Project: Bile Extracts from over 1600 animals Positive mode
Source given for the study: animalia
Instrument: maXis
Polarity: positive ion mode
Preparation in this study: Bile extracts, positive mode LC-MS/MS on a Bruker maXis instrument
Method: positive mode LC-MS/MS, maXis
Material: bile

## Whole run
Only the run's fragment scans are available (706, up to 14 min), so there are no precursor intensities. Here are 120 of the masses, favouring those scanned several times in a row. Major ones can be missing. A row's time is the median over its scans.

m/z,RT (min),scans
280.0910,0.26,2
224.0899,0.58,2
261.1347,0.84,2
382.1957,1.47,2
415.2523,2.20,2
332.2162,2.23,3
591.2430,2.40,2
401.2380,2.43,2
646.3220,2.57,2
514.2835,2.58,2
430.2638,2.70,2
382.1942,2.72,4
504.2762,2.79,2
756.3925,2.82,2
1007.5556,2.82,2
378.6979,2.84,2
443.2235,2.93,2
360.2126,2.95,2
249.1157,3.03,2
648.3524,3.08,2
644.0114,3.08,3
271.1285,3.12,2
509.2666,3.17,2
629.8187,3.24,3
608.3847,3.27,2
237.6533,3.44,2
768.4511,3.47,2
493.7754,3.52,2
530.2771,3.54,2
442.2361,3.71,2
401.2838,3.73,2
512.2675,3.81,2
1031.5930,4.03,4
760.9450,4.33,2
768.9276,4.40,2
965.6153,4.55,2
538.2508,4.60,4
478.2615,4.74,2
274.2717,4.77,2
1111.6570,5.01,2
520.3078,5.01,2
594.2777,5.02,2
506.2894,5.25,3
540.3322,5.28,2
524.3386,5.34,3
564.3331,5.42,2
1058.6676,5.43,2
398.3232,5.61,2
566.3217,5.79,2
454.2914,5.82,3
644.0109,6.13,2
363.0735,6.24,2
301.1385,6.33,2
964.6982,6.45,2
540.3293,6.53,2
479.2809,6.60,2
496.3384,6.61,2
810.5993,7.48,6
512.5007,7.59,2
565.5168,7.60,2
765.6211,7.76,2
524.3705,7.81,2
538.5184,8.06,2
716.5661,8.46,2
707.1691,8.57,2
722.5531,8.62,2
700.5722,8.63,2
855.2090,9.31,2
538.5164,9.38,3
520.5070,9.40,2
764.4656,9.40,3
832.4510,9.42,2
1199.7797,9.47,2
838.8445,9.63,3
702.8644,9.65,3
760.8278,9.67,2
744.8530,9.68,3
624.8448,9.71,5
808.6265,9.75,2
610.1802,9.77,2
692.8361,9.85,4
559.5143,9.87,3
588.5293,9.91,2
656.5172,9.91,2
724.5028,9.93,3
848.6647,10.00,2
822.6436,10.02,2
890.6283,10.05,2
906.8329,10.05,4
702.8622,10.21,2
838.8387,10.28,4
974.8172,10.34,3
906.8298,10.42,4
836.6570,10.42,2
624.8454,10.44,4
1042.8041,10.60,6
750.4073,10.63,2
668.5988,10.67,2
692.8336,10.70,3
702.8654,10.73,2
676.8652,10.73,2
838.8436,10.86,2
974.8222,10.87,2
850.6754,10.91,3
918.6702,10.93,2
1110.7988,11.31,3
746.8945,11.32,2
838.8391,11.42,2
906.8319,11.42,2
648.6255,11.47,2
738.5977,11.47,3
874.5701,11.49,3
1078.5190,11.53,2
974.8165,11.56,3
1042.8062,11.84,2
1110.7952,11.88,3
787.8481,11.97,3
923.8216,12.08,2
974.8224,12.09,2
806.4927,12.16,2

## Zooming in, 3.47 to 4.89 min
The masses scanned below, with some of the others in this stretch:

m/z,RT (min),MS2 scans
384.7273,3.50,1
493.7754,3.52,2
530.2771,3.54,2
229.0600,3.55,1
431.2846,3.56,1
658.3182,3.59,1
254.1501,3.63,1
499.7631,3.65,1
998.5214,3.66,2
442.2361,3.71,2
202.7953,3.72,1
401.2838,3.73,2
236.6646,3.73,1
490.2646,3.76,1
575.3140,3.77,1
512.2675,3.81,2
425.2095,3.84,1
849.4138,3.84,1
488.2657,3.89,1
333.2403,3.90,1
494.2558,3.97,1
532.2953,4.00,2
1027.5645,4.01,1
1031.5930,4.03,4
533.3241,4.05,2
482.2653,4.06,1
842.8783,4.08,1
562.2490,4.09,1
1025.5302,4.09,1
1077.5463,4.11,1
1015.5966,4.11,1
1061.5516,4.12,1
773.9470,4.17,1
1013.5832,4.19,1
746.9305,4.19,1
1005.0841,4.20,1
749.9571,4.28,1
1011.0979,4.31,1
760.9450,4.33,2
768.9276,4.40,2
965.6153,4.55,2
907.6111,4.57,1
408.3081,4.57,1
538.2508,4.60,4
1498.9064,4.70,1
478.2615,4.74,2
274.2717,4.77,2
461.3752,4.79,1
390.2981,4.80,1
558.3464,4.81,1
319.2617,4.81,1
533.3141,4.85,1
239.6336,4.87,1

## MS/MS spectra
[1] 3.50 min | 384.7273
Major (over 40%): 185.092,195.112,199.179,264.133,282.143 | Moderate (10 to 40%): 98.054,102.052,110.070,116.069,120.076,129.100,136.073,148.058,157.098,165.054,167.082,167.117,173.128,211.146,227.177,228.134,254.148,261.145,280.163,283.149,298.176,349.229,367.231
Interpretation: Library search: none. Formula: undetermined. Low-mass fragments fit 116.069 C5H10NO2+, 110.070 C5H8N3+.

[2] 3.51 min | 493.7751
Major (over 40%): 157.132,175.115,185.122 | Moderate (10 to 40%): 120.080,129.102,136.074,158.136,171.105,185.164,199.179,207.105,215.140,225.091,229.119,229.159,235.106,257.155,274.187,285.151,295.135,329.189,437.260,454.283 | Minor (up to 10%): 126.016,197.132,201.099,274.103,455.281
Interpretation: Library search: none. Formula: undetermined. Low-mass fragments fit 129.102 C6H13N2O+, 120.080 C8H10N+.

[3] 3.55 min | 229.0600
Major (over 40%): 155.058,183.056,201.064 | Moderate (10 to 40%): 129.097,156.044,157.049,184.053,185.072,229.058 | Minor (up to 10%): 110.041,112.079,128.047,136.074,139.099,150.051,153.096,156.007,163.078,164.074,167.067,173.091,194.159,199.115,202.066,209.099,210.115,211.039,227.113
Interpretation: Composition C12H9N2O3+; not identified further. This scan alone may not settle the call.

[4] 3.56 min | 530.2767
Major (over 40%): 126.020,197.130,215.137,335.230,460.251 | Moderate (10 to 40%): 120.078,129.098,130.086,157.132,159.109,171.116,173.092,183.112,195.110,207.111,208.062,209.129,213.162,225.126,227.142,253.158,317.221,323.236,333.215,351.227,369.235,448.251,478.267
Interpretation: Composition C26H44NO8S+; not identified further.

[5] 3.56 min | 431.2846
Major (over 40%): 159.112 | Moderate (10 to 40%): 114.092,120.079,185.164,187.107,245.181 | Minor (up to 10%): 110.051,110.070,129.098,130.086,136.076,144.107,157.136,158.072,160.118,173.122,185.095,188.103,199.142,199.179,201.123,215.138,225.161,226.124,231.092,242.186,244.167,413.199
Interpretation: Tentative composition C20H39N4O6+. (p = 0.52).
Peaks:
110.070 = C5H8N3+
130.086 = C6H12NO2+
159.112 = C7H15N2O2+
185.095 = C13H13O+
185.164 = C10H21N2O+
187.107 = C8H15N2O3+
188.103 = C7H14N3O3+
199.142 = C10H19N2O2+
199.179 = C11H23N2O+
215.138 = C10H19N2O3+
225.161 = C17H21+

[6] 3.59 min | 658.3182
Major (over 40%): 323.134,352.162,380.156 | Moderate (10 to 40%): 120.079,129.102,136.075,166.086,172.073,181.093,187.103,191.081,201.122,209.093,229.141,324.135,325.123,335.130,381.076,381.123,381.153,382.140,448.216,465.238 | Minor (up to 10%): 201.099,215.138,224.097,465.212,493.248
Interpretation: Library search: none. Formula: undetermined. Low-mass fragments fit 136.075 C8H10NO+, 129.102 C6H13N2O+.

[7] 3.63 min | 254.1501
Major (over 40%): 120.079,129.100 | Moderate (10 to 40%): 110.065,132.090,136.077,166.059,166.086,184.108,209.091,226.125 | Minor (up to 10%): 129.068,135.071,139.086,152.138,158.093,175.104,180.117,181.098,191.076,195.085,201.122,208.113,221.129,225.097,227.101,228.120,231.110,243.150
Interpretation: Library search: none. Formula: undetermined. Mass differences fit C2H7N to 209.091. Low-mass fragments fit 139.086 C7H11N2O+.

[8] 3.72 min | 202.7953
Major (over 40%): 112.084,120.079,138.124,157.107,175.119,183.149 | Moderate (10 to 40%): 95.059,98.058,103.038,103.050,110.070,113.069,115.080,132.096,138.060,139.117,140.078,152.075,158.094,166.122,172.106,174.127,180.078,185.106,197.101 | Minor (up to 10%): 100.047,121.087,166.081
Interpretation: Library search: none. Formula: undetermined.

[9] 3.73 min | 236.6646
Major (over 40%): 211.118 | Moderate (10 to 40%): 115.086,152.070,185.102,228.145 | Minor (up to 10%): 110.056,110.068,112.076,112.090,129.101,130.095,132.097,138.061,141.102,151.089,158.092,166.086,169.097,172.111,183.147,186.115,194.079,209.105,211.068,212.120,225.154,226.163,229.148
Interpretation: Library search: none. Formula: undetermined.

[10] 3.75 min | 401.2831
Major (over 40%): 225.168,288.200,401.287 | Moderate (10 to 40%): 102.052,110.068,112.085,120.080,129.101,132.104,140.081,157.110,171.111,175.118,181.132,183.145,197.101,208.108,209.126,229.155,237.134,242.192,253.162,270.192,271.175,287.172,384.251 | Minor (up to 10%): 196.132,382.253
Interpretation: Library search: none. Formula: undetermined. Low-mass fragments fit 140.081 C6H10N3O+, 120.080 C8H10N+.

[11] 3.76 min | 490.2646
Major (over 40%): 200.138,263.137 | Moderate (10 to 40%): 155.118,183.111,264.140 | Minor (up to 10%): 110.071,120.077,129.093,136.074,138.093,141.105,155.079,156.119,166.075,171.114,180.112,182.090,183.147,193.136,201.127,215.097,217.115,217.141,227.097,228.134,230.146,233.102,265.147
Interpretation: Tentative composition C24H36N5O6+. (p = 0.52).
Peaks:
110.071 = C5H8N3+
136.074 = C8H10NO+
155.118 = C8H15N2O+
180.112 = C9H14N3O+
183.111 = C9H15N2O2+
183.147 = C10H19N2O+
200.138 = C9H18N3O2+
201.127 = C14H17O+
215.097 = C4H15N4O6+
217.141 = C11H21O4+
227.097 = C5H15N4O6+
233.102 = C11H13N4O2+
263.137 = C14H19N2O3+
265.147 = C9H21N4O5+

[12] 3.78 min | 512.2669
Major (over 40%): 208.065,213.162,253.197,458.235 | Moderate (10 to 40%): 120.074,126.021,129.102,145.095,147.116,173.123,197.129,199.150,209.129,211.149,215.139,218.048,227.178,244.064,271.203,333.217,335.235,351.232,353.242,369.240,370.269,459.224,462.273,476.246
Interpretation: Composition C26H42NO7S+; not identified further. (p = 0.95). Class: Steroids and steroid derivatives.
Peaks:
126.021 = C2H8NO3S+
147.116 = C11H15+
199.150 = C12H23S+
211.149 = C13H23S+
213.162 = C16H21+
218.048 = C8H12NO4S+
227.178 = C17H23+
244.064 = C10H14NO4S+
253.197 = C16H29S+
271.203 = C19H27O+
333.217 = C24H29O+
335.235 = C24H31O+
351.232 = C21H35O2S+ loss of C5H7NO5
369.240 = C24H33O3+
458.235 = C26H36NO4S+ loss of 3 H2O
459.224 = C22H37NO7S+•
476.246 = C26H38NO5S+ loss of 2 H2O

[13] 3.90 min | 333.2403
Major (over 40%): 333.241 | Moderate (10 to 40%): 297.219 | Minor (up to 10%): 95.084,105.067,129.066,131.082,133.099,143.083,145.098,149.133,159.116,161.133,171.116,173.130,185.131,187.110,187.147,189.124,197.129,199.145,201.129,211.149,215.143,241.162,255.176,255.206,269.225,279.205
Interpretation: Composition C21H33O3+; not identified further. This scan alone may not settle the call.

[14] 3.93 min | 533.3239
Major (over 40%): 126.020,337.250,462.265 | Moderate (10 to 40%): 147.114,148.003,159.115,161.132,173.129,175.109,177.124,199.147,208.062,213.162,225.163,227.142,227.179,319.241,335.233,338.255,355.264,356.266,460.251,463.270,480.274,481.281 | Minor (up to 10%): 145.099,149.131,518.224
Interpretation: Tentatively taurohyocholic acid, CC(CCC(=O)NCCS(=O)(=O)O)C1CCC2C3C(O)C(O)C4CC(O)CCC4(C)C3CCC12C (C26H45NO7S, [M+NH4]+). (p = 0.67). Class: Steroids and steroid derivatives.
Structure candidates for C26H45NO7S [M+NH4]+, most likely first:
taurohyocholic acid, CC(CCC(=O)NCCS(=O)(=O)O)C1CCC2C3C(O)C(O)C4CC(O)CCC4(C)C3CCC12C (67%)
CC(CCC(=O)NCCS(=O)(=O)O)C1CCC2C3(O)CCC4CC(O)CCC4(C)C3CC(O)C12C (5%)
something else (28%)
Peaks:
145.099 = C11H13+
149.131 = C11H17+
159.115 = C12H15+
161.132 = C12H17+
175.109 = C12H15O+
199.147 = C15H19+
208.062 = C7H14NO4S+
213.162 = C16H21+
225.163 = C17H21+
227.142 = C16H19O+
227.179 = C17H23+
355.264 = C21H39O2S+ loss of C5H10N2O5
462.265 = C26H40NO4S+
480.274 = C26H42NO5S+ loss of 2 H2O + NH3
481.281 = C26H43NO5S+•

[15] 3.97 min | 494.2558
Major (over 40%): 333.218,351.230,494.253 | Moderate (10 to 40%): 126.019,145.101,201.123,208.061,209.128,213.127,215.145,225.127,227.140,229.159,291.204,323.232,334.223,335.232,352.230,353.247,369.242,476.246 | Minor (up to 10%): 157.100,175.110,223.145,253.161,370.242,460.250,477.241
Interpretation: Composition C26H40NO6S+; not identified further. (p = 0.93). Class: Steroids and steroid derivatives. This scan alone may not settle the call.
Peaks:
145.101 = C11H13+
157.100 = C12H13+
175.110 = C12H15O+
208.061 = C7H14NO4S+
213.127 = C15H17O+
215.145 = C12H23OS+
333.218 = C24H29O+
351.230 = C24H31O2+
353.247 = C21H37O2S+ loss of C5H3NO4
494.253 = C26H40NO6S+ (precursor)

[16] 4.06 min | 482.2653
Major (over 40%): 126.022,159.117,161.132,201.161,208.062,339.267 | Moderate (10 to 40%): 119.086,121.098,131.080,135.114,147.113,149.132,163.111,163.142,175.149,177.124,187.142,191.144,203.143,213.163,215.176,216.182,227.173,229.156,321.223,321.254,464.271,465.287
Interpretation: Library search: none. Formula: undetermined. Low-mass fragments fit 163.142 C7H19N2O2+, 161.132 C12H17+, 149.132 C11H17+, 131.080 C5H11N2O2+.

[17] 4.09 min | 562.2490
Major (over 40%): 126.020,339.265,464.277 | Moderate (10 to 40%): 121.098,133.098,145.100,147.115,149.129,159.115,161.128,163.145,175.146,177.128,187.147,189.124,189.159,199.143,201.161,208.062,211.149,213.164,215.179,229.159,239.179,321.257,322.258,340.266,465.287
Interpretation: Composition C26H44NO8S2+; not identified further.

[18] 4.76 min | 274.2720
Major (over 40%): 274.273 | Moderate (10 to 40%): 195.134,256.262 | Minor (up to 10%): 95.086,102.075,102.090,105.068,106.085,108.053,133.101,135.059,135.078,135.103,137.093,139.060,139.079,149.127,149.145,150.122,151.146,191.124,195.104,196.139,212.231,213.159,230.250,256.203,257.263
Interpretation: Tentative composition C16H36NO2+.

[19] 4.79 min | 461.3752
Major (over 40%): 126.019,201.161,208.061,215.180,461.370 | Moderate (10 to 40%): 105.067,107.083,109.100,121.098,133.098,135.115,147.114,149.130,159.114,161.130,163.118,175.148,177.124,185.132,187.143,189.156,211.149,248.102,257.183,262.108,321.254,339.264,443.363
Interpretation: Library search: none. Formula: undetermined. Mass differences fit H2O to 443.363. Low-mass fragments fit 109.100 C8H13+.

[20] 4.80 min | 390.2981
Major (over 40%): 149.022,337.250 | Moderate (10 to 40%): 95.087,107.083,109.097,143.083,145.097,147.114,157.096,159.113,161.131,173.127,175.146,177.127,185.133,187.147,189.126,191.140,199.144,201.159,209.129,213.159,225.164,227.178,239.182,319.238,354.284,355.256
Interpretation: Composition C24H40NO3+; not identified further.

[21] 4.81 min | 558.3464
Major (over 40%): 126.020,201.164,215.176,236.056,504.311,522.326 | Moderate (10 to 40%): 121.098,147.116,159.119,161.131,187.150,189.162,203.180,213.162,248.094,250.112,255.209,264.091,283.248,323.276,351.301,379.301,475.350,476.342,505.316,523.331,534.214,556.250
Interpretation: Likely formula C29H51NO7S ([M+H]+, ion C29H52NO7S+). (p = 0.95). Class: Steroids and steroid derivatives.
Structure candidates for C29H51NO7S [M+H]+, most likely first:
CC(CCC(O)C(C)C(=O)NCCS(=O)(=O)O)C1CCC2C3C(O)CC4CC(O)CCC4(C)C3CCC12C (in silico) (17%)
something else (83%)
Peaks:
126.020 = C2H8NO3S+
147.116 = C11H15+
159.119 = C9H19S+
161.131 = C12H17+
187.150 = C11H23S+
189.162 = C14H21+
213.162 = C16H21+
236.056 = C8H14NO5S+
248.094 = C10H18NO4S+
255.209 = C19H27+
323.276 = C21H39S+
351.301 = C26H39+
504.311 = C29H46NO4S+ loss of 3 H2O

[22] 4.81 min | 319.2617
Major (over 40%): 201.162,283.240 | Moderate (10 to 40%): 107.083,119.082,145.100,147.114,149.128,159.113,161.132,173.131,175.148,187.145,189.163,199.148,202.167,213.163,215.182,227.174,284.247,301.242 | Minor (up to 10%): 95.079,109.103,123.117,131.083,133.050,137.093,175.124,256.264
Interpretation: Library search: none. Formula: undetermined. Mass differences fit 2 H2O to 283.240. Low-mass fragments fit 173.131 C13H17+, 161.132 C12H17+, 145.100 C11H13+.

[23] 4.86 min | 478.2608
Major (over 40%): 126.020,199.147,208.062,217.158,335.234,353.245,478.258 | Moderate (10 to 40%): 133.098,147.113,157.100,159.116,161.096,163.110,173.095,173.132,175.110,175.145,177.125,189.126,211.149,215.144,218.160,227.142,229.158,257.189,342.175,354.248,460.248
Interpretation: Likely formula C26H39NO5S ([M+H]+, ion C26H40NO5S+). (p = 0.91). Class: Steroids and steroid derivatives.
Structure candidates, most likely first:
CC(CCC(=O)NCCS(=O)(=O)O)C1CCC2C3C=CC4=CC(=O)CCC4(C)C3CCC12C as [M+H]+ (in silico) (17%)
CC(CCC(=O)NCCS(=O)(=O)O)C1CCC2C3C(O)CC4=CC(=O)CCC4(C)C3CCC12C as [M+H-H2O]+ (6%)
something else (77%)
Peaks:
157.100 = C12H13+
159.116 = C12H15+
163.110 = C11H15O+
173.095 = C12H13O+
173.132 = C13H17+
175.110 = C12H15O+
177.125 = C12H17O+
189.126 = C13H17O+
199.147 = C15H19+
208.062 = C7H14NO4S+
211.149 = C13H23S+
215.144 = C12H23OS+
217.158 = C15H21O+
227.142 = C16H19O+
229.158 = C16H21O+
257.189 = C18H25O+
335.234 = C24H31O+
353.245 = C24H33O2+ loss of C2H7NO3S
460.248 = C26H38NO4S+ loss of H2O
478.258 = C26H40NO5S+ (precursor)

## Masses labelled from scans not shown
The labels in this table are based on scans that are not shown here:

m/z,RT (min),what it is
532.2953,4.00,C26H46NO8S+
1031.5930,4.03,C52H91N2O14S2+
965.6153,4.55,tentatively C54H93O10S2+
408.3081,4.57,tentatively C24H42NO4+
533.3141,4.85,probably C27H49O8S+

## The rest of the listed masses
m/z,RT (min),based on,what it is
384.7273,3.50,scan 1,no label
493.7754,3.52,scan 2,no label
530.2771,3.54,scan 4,probably C26H44NO8S+
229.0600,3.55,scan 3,probably C12H9N2O3+
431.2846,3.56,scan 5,tentatively C20H39N4O6+
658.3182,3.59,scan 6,no label
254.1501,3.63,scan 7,no label
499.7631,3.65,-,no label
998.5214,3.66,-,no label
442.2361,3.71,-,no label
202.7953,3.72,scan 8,no label
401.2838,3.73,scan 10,no label
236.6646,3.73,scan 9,no label
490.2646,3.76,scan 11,tentatively C24H36N5O6+
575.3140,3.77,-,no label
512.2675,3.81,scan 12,C26H42NO7S+
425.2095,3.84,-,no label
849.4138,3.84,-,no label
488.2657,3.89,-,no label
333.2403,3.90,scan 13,probably C21H33O3+
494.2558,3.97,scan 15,probably C26H40NO6S+
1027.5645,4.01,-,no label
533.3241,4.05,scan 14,"tentatively taurohyocholic acid, C26H45NO7S [M+NH4]+"
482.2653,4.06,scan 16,no label
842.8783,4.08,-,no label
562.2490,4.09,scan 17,probably C26H44NO8S2+
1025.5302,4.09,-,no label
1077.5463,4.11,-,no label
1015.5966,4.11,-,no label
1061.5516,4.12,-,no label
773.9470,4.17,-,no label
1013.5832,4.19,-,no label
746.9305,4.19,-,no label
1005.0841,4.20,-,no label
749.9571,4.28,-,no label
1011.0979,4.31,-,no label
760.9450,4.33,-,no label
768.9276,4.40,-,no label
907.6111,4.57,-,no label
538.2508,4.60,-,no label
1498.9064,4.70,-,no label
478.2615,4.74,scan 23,probably C26H39NO5S [M+H]+
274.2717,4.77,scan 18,tentatively C16H36NO2+
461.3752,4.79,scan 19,no label
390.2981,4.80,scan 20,probably C24H40NO3+
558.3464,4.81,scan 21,probably C29H51NO7S [M+H]+
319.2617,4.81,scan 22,no label
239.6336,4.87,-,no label